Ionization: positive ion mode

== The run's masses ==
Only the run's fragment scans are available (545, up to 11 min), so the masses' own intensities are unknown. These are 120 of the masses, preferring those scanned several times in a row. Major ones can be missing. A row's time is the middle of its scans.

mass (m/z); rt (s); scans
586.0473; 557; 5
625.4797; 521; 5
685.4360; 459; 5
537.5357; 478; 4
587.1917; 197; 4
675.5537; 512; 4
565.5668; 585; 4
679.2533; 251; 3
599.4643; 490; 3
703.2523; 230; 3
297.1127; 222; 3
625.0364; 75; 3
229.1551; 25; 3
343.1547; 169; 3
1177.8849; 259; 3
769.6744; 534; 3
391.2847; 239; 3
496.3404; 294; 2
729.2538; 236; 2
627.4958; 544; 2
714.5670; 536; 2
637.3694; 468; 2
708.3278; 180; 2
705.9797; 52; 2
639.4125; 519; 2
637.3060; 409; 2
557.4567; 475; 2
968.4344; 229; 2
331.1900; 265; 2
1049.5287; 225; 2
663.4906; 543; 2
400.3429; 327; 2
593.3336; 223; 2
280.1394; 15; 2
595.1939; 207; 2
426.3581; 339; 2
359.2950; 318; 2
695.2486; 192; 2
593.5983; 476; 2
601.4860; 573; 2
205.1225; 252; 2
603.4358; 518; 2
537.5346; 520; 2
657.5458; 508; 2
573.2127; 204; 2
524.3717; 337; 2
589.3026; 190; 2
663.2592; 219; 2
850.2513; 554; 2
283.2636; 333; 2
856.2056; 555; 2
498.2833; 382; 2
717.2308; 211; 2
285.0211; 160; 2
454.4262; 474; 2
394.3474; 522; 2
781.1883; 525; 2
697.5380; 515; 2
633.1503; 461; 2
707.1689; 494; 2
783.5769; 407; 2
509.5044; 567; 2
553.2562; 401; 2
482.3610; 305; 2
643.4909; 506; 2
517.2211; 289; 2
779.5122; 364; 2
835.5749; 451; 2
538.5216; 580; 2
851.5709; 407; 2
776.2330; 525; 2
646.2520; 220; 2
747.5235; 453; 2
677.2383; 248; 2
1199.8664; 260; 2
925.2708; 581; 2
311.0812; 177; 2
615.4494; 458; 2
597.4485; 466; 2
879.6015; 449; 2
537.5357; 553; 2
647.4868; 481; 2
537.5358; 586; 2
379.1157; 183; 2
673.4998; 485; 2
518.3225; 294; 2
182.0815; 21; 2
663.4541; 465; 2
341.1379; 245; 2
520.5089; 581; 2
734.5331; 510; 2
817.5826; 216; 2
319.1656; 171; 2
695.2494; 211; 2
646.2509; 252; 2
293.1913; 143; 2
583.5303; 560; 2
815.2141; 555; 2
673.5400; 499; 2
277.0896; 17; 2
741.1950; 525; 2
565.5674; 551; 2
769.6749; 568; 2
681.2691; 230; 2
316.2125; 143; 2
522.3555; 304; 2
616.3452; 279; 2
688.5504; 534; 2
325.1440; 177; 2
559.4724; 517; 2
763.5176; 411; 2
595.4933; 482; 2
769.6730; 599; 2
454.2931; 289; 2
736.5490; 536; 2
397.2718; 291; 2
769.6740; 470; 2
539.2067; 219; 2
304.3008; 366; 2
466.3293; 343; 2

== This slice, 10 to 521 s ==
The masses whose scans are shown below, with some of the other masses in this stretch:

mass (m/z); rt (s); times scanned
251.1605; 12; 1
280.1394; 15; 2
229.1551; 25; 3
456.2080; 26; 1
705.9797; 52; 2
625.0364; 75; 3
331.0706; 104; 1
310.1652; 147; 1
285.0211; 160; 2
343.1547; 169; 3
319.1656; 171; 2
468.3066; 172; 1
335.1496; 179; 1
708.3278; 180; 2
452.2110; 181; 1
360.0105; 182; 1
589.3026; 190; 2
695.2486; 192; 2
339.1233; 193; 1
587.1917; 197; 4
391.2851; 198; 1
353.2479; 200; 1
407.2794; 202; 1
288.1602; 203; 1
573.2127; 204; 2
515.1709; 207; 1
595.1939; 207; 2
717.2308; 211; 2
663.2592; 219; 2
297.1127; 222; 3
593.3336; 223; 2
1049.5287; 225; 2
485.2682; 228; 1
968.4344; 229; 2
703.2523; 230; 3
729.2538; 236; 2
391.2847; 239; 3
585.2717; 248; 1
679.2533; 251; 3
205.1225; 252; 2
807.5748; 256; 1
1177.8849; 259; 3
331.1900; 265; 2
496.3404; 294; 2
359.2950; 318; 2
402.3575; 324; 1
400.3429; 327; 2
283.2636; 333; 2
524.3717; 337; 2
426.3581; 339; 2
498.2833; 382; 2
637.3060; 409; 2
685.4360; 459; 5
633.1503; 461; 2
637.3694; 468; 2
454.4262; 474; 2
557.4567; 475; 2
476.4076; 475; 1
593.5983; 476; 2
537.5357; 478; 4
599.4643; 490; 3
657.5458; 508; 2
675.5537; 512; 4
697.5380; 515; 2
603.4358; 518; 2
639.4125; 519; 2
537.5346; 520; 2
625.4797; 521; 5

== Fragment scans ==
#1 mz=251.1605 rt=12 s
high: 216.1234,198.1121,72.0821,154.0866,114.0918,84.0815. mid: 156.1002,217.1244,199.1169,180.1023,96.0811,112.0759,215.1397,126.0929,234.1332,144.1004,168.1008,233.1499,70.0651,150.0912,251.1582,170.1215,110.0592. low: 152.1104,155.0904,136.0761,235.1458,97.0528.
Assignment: C10H23N2O5+; most likely C10H22N2O5 as [M+H]+. No structure assigned. Confidence 0.98. Likely class: Organooxygen compounds.
Chance of each structure for C10H22N2O5 [M+H]+: NCCCCNCC(=O)C(O)C(O)C(O)CO (in silico), p=0.10 | NCCCCNCC1(O)OCC(O)C(O)C1O (in silico), p=0.06 | NCCCCNC(C=O)C(O)C(O)C(O)CO (in silico), p=0.04 | other, p=0.80
Peaks: 70.0651: C4H8N+ | 84.0815: C5H10N+ | 96.0811: C6H10N+ | 110.0592: C6H8NO+ | 112.0759: C6H10NO+ | 114.0918: C6H12NO+ | 136.0761: C8H10NO+ | 150.0912: C9H12NO+ | 154.0866: C8H12NO2+ | 180.1023: C10H14NO2+ | 198.1121: C10H16NO3+ (2 H2O + NH3 lost) | 215.1397: C10H19N2O3+ (2 H2O lost) | 216.1234: C10H18NO4+ (H2O + NH3 lost) | 233.1499: C10H21N2O4+ (H2O lost) | 234.1332: C10H20NO5+ (NH3 lost) | 251.1582: precursor

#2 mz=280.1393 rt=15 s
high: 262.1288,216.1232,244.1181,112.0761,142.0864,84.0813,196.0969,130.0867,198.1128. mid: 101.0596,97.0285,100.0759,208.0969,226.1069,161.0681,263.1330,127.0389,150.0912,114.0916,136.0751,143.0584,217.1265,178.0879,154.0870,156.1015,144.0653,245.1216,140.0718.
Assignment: C11H22NO7+; most likely C11H21NO7 as [M+H]+. No structure assigned. Confidence 0.94. Likely class: Carboxylic acids and derivatives.
Chance of each structure for C11H21NO7 [M+H]+: N-(1-Deoxy-1-fructosyl)valine, CC(C)C(NCC1(O)OC(CO)C(O)C1O)C(=O)O, p=0.15 | CC(C)C(NCC(=O)C(O)C(O)C(O)CO)C(=O)O, p=0.08 | N-(1-deoxy-fructopyranos-1-yl)-valine betaine, CC(C)C(NCC1(O)OCC(O)C(O)C1O)C(=O)O, p=0.07 | other, p=0.70
Peaks: 84.0813: C5H10N+ | 97.0285: C5H5O2+ | 100.0759: C5H10NO+ | 101.0596: C5H9O2+ | 112.0761: C6H10NO+ | 114.0916: C6H12NO+ | 127.0389: C6H7O3+ | 130.0867: C6H12NO2+ | 136.0751: C8H10NO+ | 140.0718: C7H10NO2+ | 142.0864: C7H12NO2+ | 144.0653: C6H10NO3+ | 150.0912: C9H12NO+ | 154.0870: C8H12NO2+ | 156.1015: C8H14NO2+ | 196.0969: C10H14NO3+ | 198.1128: C10H16NO3+ | 208.0969: C11H14NO3+ | 216.1232: C10H18NO4+ (CH2O2 + H2O lost) | 226.1069: C11H16NO4+ (3 H2O lost) | 244.1181: C11H18NO5+ (2 H2O lost) | 262.1288: C11H20NO6+ (H2O lost)

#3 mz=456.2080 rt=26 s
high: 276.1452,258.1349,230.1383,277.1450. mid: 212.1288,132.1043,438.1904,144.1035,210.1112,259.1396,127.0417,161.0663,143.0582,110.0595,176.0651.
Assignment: C18H34NO12+; most likely C18H33NO12 as [M+H]+. No structure assigned. Confidence 0.97.
Chance of each structure for C18H33NO12 [M+H]+: CC(C)CC(NCC1(O)OCC(O)C(OC2OC(CO)C(O)C(O)C2O)C1O)C(=O)O, p=0.23 | CC(C)CC(NCC1(O)OC(CO)C(OC2OC(CO)C(O)C(O)C2O)C1O)C(=O)O, p=0.13 | other, p=0.64
Peaks: 110.0595: C6H8NO+ | 212.1288: C11H18NO3+ | 230.1383: C11H20NO4+ | 258.1349: C12H20NO5+ | 276.1452: C12H22NO6+

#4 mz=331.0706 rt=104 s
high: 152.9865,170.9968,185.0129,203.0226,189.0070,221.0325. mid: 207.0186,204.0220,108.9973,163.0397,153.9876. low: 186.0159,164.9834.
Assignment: Likely metal adduct ion. Confidence 0.53.

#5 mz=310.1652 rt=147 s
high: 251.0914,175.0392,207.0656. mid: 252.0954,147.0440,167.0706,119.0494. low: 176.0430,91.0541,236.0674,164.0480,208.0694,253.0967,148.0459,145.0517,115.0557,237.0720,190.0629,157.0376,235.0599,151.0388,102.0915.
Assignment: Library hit: Sinapine; C16H24NO5; [M]+; COc1cc(C=CC(=O)OCC[N+](C)(C)C)cc(OC)c1O. Compound class: Phenylpropanoids and polyketides / Cinnamic acids and derivatives.
Peaks: 119.0494: C8H7O+ | 147.0440: C9H7O2+ coumaroyl acylium | 151.0388: C8H7O3+ | 207.0656: C11H11O4+ from *C(=O)C=Cc1cc(OC)c(O)c(OC)c1 | 251.0914: C13H15O5+ from *CCOC(=O)C=Cc1cc(OC)c(O)c(OC)c1

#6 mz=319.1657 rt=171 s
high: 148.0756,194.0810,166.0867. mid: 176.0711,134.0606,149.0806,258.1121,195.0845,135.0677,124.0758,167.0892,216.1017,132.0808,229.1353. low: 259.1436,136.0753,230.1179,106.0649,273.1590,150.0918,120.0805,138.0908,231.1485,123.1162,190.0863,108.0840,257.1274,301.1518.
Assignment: C17H23N2O4+; most likely C17H22N2O4 as [M+H]+. No structure assigned. Confidence 0.86.
Peaks: 106.0649: C7H8N+ | 124.0758: C7H10NO+ | 132.0808: C9H10N+ | 134.0606: C8H8NO+ | 136.0753: C8H10NO+ | 148.0756: C9H10NO+ | 166.0867: C9H12NO2+ | 176.0711: C10H10NO2+ | 194.0810: C10H12NO3+ | 216.1017: C13H14NO2+ | 230.1179: C14H16NO2+ (C3H7NO2 lost) | 258.1121: C15H16NO3+ (C2H7NO lost) | 259.1436: C15H19N2O2+ (C2H4O2 lost)

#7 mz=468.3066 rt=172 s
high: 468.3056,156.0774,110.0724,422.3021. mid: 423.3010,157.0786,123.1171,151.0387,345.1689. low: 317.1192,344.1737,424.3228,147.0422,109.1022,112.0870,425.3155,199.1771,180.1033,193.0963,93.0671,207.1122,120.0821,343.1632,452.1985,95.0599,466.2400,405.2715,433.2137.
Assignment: C24H42N3O6+; most likely C24H41N3O6 as [M+H]+. No structure assigned. Confidence 0.91.
Peaks: 95.0599: C5H7N2+ | 109.1022: C8H13+ | 112.0870: C5H10N3+ | 123.1171: C9H15+ | 151.0387: C8H7O3+ | 156.0774: C6H10N3O2+ | 207.1122: C11H15N2O2+ | 422.3021: C23H40N3O4+ (CH2O2 lost) | 468.3056: precursor

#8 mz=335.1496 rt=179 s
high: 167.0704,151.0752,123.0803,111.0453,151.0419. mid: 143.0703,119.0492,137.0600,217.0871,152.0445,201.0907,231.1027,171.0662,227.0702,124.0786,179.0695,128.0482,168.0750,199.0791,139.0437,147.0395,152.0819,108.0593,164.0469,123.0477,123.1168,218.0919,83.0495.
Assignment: Composition C18H23O6+; not identified further. Confidence 0.98.
Chance of each structure for C18H22O6 [M+H]+: COC1(C)C(O)C(=O)C(C)=C2OCc3c(C)cc(O)c(C)c3OC21, p=0.22 | other, p=0.78
Peaks: 83.0495: C5H7O+ | 119.0492: C8H7O+ | 123.0803: C8H11O+ | 123.1168: C9H15+ | 137.0600: C8H9O2+ | 143.0703: C7H11O3+ | 151.0752: C9H11O2+ | 167.0704: C9H11O3+ | 171.0662: C8H11O4+ | 201.0907: C13H13O2+ | 217.0871: C13H13O3+ | 231.1027: C14H15O3+

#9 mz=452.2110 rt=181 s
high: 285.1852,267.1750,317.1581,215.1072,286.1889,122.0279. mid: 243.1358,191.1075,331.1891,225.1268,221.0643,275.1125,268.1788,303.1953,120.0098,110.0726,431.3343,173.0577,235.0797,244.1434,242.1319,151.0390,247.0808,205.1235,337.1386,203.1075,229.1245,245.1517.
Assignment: C23H34NO6S+; most likely C23H33NO6S as [M+H]+. No structure assigned. Confidence 0.91. Likely class: Prenol lipids.
Peaks: 122.0279: C3H8NO2S+ | 151.0390: C8H7O3+ | 191.1075: C12H15O2+ | 203.1075: C13H15O2+ | 205.1235: C13H17O2+ | 215.1072: C14H15O2+ | 221.0643: C12H13O2S+ | 225.1268: C16H17O+ | 235.0797: C13H15O2S+ | 267.1750: C19H23O+ | 285.1852: C19H25O2+ | 303.1953: C19H27O3+ | 317.1581: C19H25O2S+

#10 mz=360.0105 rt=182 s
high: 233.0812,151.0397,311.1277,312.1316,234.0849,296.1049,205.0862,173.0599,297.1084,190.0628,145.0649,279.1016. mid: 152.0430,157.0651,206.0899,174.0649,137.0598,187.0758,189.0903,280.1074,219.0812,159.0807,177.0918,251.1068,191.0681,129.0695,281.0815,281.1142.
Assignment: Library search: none. No confident formula. Low-mass fragments fit 129.0695 C10H9+.

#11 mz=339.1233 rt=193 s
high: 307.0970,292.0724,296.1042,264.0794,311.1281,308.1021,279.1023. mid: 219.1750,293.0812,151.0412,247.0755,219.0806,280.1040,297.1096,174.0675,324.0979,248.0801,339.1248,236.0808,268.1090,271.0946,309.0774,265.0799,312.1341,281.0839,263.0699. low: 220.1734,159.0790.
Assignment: Composition C20H19O5+; not identified further. Confidence 0.99.
Peaks: 219.0806: C16H11O+ | 247.0755: C17H11O2+ (C3H8O3 lost) | 263.0699: C17H11O3+ (C3H8O2 lost) | 264.0794: C17H12O3+• | 279.1023: C18H15O3+ (C2H4O2 lost) | 293.0812: C18H13O4+ (C2H6O lost) | 296.1042: C18H16O4+• | 307.0970: C19H15O4+ (CH4O lost) | 311.1281: C19H19O4+ (CO lost) | 339.1248: precursor

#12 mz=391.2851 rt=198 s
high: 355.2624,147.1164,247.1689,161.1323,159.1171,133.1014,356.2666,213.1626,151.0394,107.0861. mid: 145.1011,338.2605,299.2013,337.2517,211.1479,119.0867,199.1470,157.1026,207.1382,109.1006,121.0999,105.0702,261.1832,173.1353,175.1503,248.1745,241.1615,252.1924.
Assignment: C24H39O4+; most likely C24H38O4 as [M+H]+. No structure assigned. Confidence 0.77. Likely class: Steroids and steroid derivatives.
Chance of each structure: CC(CCC(=O)O)C1CCC2C3CC(=O)C4CC(O)CCC4(C)C3CCC12C as [M+H]+, p=0.16 | 3beta,7beta-Dihydroxychol-5-en-24-oic Acid, CC(CCC(=O)O)C1CCC2C3C(O)C=C4CC(O)CCC4(C)C3CCC12C as [M+H]+, p=0.06 | Muricholic acid, CC(CCC(=O)O)C1CCC2C3C(O)C(O)C4CC(O)CCC4(C)C3CCC12C as [M+H-H2O]+, p=0.04 | 12alpha-hydroxy-3-oxo-5beta-cholan-24-oate, CC(CCC(=O)O)C1CCC2C3CCC4CC(=O)CCC4(C)C3CC(O)C12C as [M+H]+, p=0.04 | other, p=0.70
Peaks: 105.0702: C8H9+ | 107.0861: C8H11+ | 109.1006: C8H13+ | 119.0867: C9H11+ | 133.1014: C10H13+ | 145.1011: C11H13+ | 147.1164: C11H15+ | 151.0394: C8H7O3+ | 159.1171: C12H15+ | 161.1323: C12H17+ | 207.1382: C13H19O2+ | 211.1479: C16H19+ | 247.1689: C16H23O2+ | 338.2605: C24H34O+•

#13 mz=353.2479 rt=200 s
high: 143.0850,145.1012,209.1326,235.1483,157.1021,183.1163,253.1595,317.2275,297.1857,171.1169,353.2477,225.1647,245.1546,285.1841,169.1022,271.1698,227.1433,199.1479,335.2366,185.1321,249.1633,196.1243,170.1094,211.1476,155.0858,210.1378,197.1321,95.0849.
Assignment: Composition C24H33O2+; not identified further. Confidence 1.00. Likely class: Steroids and steroid derivatives. May be an in-source fragment.
Peaks: 95.0849: C7H11+ | 143.0850: C11H11+ | 145.1012: C11H13+ | 155.0858: C12H11+ | 157.1021: C12H13+ | 169.1022: C13H13+ | 170.1094: C13H14+• | 171.1169: C13H15+ | 183.1163: C14H15+ | 185.1321: C14H17+ | 196.1243: C15H16+• | 197.1321: C15H17+ | 199.1479: C15H19+ | 209.1326: C16H17+ | 211.1476: C16H19+ | 225.1647: C17H21+ | 227.1433: C16H19O+ | 235.1483: C18H19+ | 245.1546: C16H21O2+ | 249.1633: C19H21+ | 253.1595: C18H21O+ | 271.1698: C18H23O2+ (C6H10 lost) | 297.1857: C20H25O2+ (C4H8 lost) | 317.2275: C24H29+ (2 H2O lost) | 335.2366: C24H31O+ (H2O lost) | 353.2477: precursor

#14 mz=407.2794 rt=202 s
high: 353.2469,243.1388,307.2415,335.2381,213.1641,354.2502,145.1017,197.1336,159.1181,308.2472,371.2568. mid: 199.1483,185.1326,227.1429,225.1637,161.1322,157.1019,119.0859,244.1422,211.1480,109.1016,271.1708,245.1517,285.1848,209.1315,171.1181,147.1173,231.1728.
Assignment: Neutral formula C24H38O5 ([M+H]+); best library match 3-alpha-7-beta-12-keto, SMILES C1(O)CCC2(C)C(C1)CC(O)C1C2CC(=O)C2(C)C(C(C)CCC(=O)O)CCC12. (Lipids and lipid-like molecules / Steroids and steroid derivatives).
Peaks: 119.0859: C9H11+ | 145.1017: C11H13+ | 147.1173: C11H15+ | 157.1019: C12H13+ | 159.1181: C12H15+ | 161.1322: C12H17+ | 171.1181: C13H15+ | 185.1326: C14H17+ | 197.1336: C15H17+ | 199.1483: C15H19+ | 211.1480: C16H19+ | 213.1641: C16H21+ | 307.2415: C23H31+ | 335.2381: C24H31O+ | 353.2469: C24H33O2+ (3 H2O lost)

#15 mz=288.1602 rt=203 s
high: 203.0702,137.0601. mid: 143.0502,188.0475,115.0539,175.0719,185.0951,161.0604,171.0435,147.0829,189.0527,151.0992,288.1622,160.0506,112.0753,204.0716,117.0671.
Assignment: Composition C17H22NO3+; not identified further. Confidence 1.00. Likely class: Phenols.
Peaks: 112.0753: C6H10NO+ | 115.0539: C9H7+ | 137.0601: C8H9O2+ | 143.0502: C10H7O+ | 161.0604: C10H9O2+ | 171.0435: C11H7O2+ | 188.0475: C11H8O3+• | 203.0702: C12H11O3+ (C5H11N lost) | 288.1622: precursor

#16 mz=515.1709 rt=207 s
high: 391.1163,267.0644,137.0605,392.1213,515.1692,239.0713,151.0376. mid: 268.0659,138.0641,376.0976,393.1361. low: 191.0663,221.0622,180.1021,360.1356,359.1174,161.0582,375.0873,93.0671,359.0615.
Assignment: C30H27O8+; most likely C30H26O8 as [M+H]+. No structure assigned.

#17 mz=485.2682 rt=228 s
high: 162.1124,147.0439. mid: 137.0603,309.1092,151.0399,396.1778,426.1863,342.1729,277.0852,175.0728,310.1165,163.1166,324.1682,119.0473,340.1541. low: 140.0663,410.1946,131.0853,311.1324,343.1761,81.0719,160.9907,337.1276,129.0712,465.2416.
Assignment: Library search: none. No confident formula. Low-mass fragments fit 162.1124 C7H16NO3+, 137.0603 C8H9O2+.

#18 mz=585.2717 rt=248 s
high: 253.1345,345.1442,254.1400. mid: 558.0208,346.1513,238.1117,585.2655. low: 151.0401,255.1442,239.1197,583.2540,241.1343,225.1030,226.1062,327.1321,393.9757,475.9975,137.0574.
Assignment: C33H37N4O6+; most likely C33H36N4O6 as [M+H]+. No structure assigned. Confidence 0.91. Likely class: Tetrapyrroles and derivatives.
Chance of each structure for C33H36N4O6 [M+H]+: C=CC1=C(C)C(=Cc2[nH]c(Cc3[nH]c(C=C4NC(=O)C(C)=C4CCC(=O)O)c(CCC(=O)O)c3C)c(C)c2C=C)NC1=O, p=0.14 | C=CC1=C(C)C(=O)NC1=Cc1[nH]c(Cc2[nH]c(C=C3NC(=O)C(C)=C3CCC(=O)O)c(CCC(=O)O)c2C)c(C=C)c1C, p=0.07 | C=C=c1c(C)c(O)[nH]c1=Cc1[nH]c(Cc2[nH]c(C=c3[nH]c(O)c(C)c3=CCC(=O)O)c(CCC(=O)O)c2C)c(C)c1C=C, p=0.04 | other, p=0.75
Peaks: 151.0401: C8H7O3+ | 253.1345: C16H17N2O+ | 345.1442: C18H21N2O5+ | 585.2655: precursor

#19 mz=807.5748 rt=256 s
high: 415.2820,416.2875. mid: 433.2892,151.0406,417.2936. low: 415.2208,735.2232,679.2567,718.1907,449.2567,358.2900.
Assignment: Composition C48H80NaO8+; not identified further. This scan alone may not settle the call. Confidence 0.95.
Peaks: 415.2820: C24H40NaO4+ | 433.2892: C33H37+

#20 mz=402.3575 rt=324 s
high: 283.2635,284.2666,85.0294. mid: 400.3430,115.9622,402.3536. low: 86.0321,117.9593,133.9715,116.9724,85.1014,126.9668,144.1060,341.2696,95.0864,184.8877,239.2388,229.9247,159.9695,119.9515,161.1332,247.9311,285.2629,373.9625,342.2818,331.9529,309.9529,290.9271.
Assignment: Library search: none. Tentative formulas, best first: C23H48NO4+ 0.17.

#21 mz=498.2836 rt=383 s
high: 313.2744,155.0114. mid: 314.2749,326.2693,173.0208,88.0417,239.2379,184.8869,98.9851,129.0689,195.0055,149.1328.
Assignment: Likely the lipid LPS 16:0 (C22H44NO9P, [M+H]+). Confidence 0.75.
Peaks: 98.9851: H4O4P+ | 149.1328: C11H17+ | 155.0114: C3H8O5P+ | 173.0208: C3H10O6P+ | 195.0055: C5H8O6P+ | 239.2379: C16H31O+ | 313.2744: C19H37O3+ | 326.2693: C19H36NO3+

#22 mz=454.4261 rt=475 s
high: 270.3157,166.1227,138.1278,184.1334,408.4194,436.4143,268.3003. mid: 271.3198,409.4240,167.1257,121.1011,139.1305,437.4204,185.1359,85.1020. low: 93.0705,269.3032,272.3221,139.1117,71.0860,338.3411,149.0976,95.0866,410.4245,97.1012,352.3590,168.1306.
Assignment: Tentatively 10-(octadecylamino)-10-oxodecanoic acid, CCCCCCCCCCCCCCCCCCNC(=O)CCCCCCCCC(=O)O or a related isomer (C28H55NO3, [M+H]+). Confidence 0.69. Likely class: Fatty Acyls.
Peaks: 85.1020: C6H13+ | 121.1011: C9H13+ | 138.1278: C9H16N+ | 166.1227: C10H16NO+ | 184.1334: C10H18NO2+ | 268.3003: C18H38N+ | 270.3157: C18H40N+ | 408.4194: C27H54NO+ (CH2O2 lost) | 436.4143: C28H54NO2+ (H2O lost)

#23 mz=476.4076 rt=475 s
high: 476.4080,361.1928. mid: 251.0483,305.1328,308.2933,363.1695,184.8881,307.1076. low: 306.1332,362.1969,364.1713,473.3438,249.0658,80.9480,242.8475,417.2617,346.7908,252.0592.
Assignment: Elutes with scan 22, and together they fit one molecule, C28H55NO3, as [M+H]+ there and [M+Na]+ here. That would make the ion C28H55NNaO3+.

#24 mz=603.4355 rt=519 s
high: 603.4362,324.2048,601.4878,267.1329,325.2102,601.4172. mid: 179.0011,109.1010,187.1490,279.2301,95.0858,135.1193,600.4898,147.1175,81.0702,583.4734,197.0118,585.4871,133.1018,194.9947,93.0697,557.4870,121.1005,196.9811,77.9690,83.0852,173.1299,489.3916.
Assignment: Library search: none. No confident formula. Low-mass fragments fit 147.1175 C11H15+, 133.1018 C10H13+, 109.1010 C8H13+, 95.0858 C7H11+, 93.0697 C7H9+, 83.0852 C6H11+, 81.0702 C6H9+.

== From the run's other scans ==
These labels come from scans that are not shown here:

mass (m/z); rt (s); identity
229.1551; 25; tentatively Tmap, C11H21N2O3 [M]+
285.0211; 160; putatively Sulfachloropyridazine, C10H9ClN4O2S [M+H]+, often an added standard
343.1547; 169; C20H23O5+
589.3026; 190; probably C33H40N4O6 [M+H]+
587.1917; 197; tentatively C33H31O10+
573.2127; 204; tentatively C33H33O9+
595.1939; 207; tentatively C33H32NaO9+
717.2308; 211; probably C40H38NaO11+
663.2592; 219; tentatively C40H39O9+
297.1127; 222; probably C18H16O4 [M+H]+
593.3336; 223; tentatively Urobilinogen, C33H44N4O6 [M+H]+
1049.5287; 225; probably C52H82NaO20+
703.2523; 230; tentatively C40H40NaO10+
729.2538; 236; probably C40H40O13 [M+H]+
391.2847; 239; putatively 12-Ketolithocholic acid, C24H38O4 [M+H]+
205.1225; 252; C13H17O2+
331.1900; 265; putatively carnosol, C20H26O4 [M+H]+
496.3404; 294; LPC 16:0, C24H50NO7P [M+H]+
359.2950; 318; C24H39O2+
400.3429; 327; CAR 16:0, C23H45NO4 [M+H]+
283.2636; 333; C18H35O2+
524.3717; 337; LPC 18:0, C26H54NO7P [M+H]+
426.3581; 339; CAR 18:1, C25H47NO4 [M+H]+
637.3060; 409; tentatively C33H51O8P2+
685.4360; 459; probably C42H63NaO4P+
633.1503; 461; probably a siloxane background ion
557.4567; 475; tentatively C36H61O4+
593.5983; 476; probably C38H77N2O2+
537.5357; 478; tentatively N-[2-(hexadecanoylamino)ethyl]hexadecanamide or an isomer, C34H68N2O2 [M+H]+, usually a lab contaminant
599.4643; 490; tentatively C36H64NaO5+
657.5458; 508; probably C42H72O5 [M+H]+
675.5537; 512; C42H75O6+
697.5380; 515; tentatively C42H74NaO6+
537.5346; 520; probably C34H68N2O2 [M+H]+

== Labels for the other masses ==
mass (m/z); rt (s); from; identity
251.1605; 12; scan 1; probably C10H22N2O5 [M+H]+
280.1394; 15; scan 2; probably C11H21NO7 [M+H]+
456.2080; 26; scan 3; probably C18H33NO12 [M+H]+
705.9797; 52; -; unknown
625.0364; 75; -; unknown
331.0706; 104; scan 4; probably a metal adduct ion
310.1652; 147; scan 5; putatively Sinapine, C16H24NO5 [M]+
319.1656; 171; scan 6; probably C17H22N2O4 [M+H]+
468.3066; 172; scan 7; probably C24H41N3O6 [M+H]+
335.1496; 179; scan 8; C18H23O6+
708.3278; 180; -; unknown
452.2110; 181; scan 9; probably C23H33NO6S [M+H]+
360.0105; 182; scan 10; unknown
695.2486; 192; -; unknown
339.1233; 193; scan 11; C20H19O5+
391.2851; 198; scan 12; probably C24H38O4 [M+H]+
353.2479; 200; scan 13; C24H33O2+
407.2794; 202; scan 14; putatively 3-alpha-7-beta-12-keto, C24H38O5 [M+H]+
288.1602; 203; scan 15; C17H22NO3+
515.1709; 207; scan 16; probably C30H26O8 [M+H]+
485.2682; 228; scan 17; unknown
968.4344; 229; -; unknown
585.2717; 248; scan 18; probably C33H36N4O6 [M+H]+
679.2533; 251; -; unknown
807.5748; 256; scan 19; probably C48H80NaO8+
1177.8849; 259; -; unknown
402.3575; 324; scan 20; unknown
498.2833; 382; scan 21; likely LPS 16:0, C22H44NO9P [M+H]+
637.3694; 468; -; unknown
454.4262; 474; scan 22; tentatively 10-(octadecylamino)-10-oxodecanoic acid or an isomer, C28H55NO3 [M+H]+, usually a lab contaminant
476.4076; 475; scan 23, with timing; probably [M+Na]+ of the molecule that gives 454.4262 (tentatively 10-(octadecylamino)-10-oxodecanoic acid or an isomer), usually a lab contaminant
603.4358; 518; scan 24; unknown
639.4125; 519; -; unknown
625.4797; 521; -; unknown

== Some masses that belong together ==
- At 474 s, 2 masses probably come from one molecule, tentatively 10-(octadecylamino)-10-oxodecanoic acid or an isomer (C28H55NO3), usually a lab contaminant: 454.4262 [M+H]+ and 476.4076 [M+Na]+.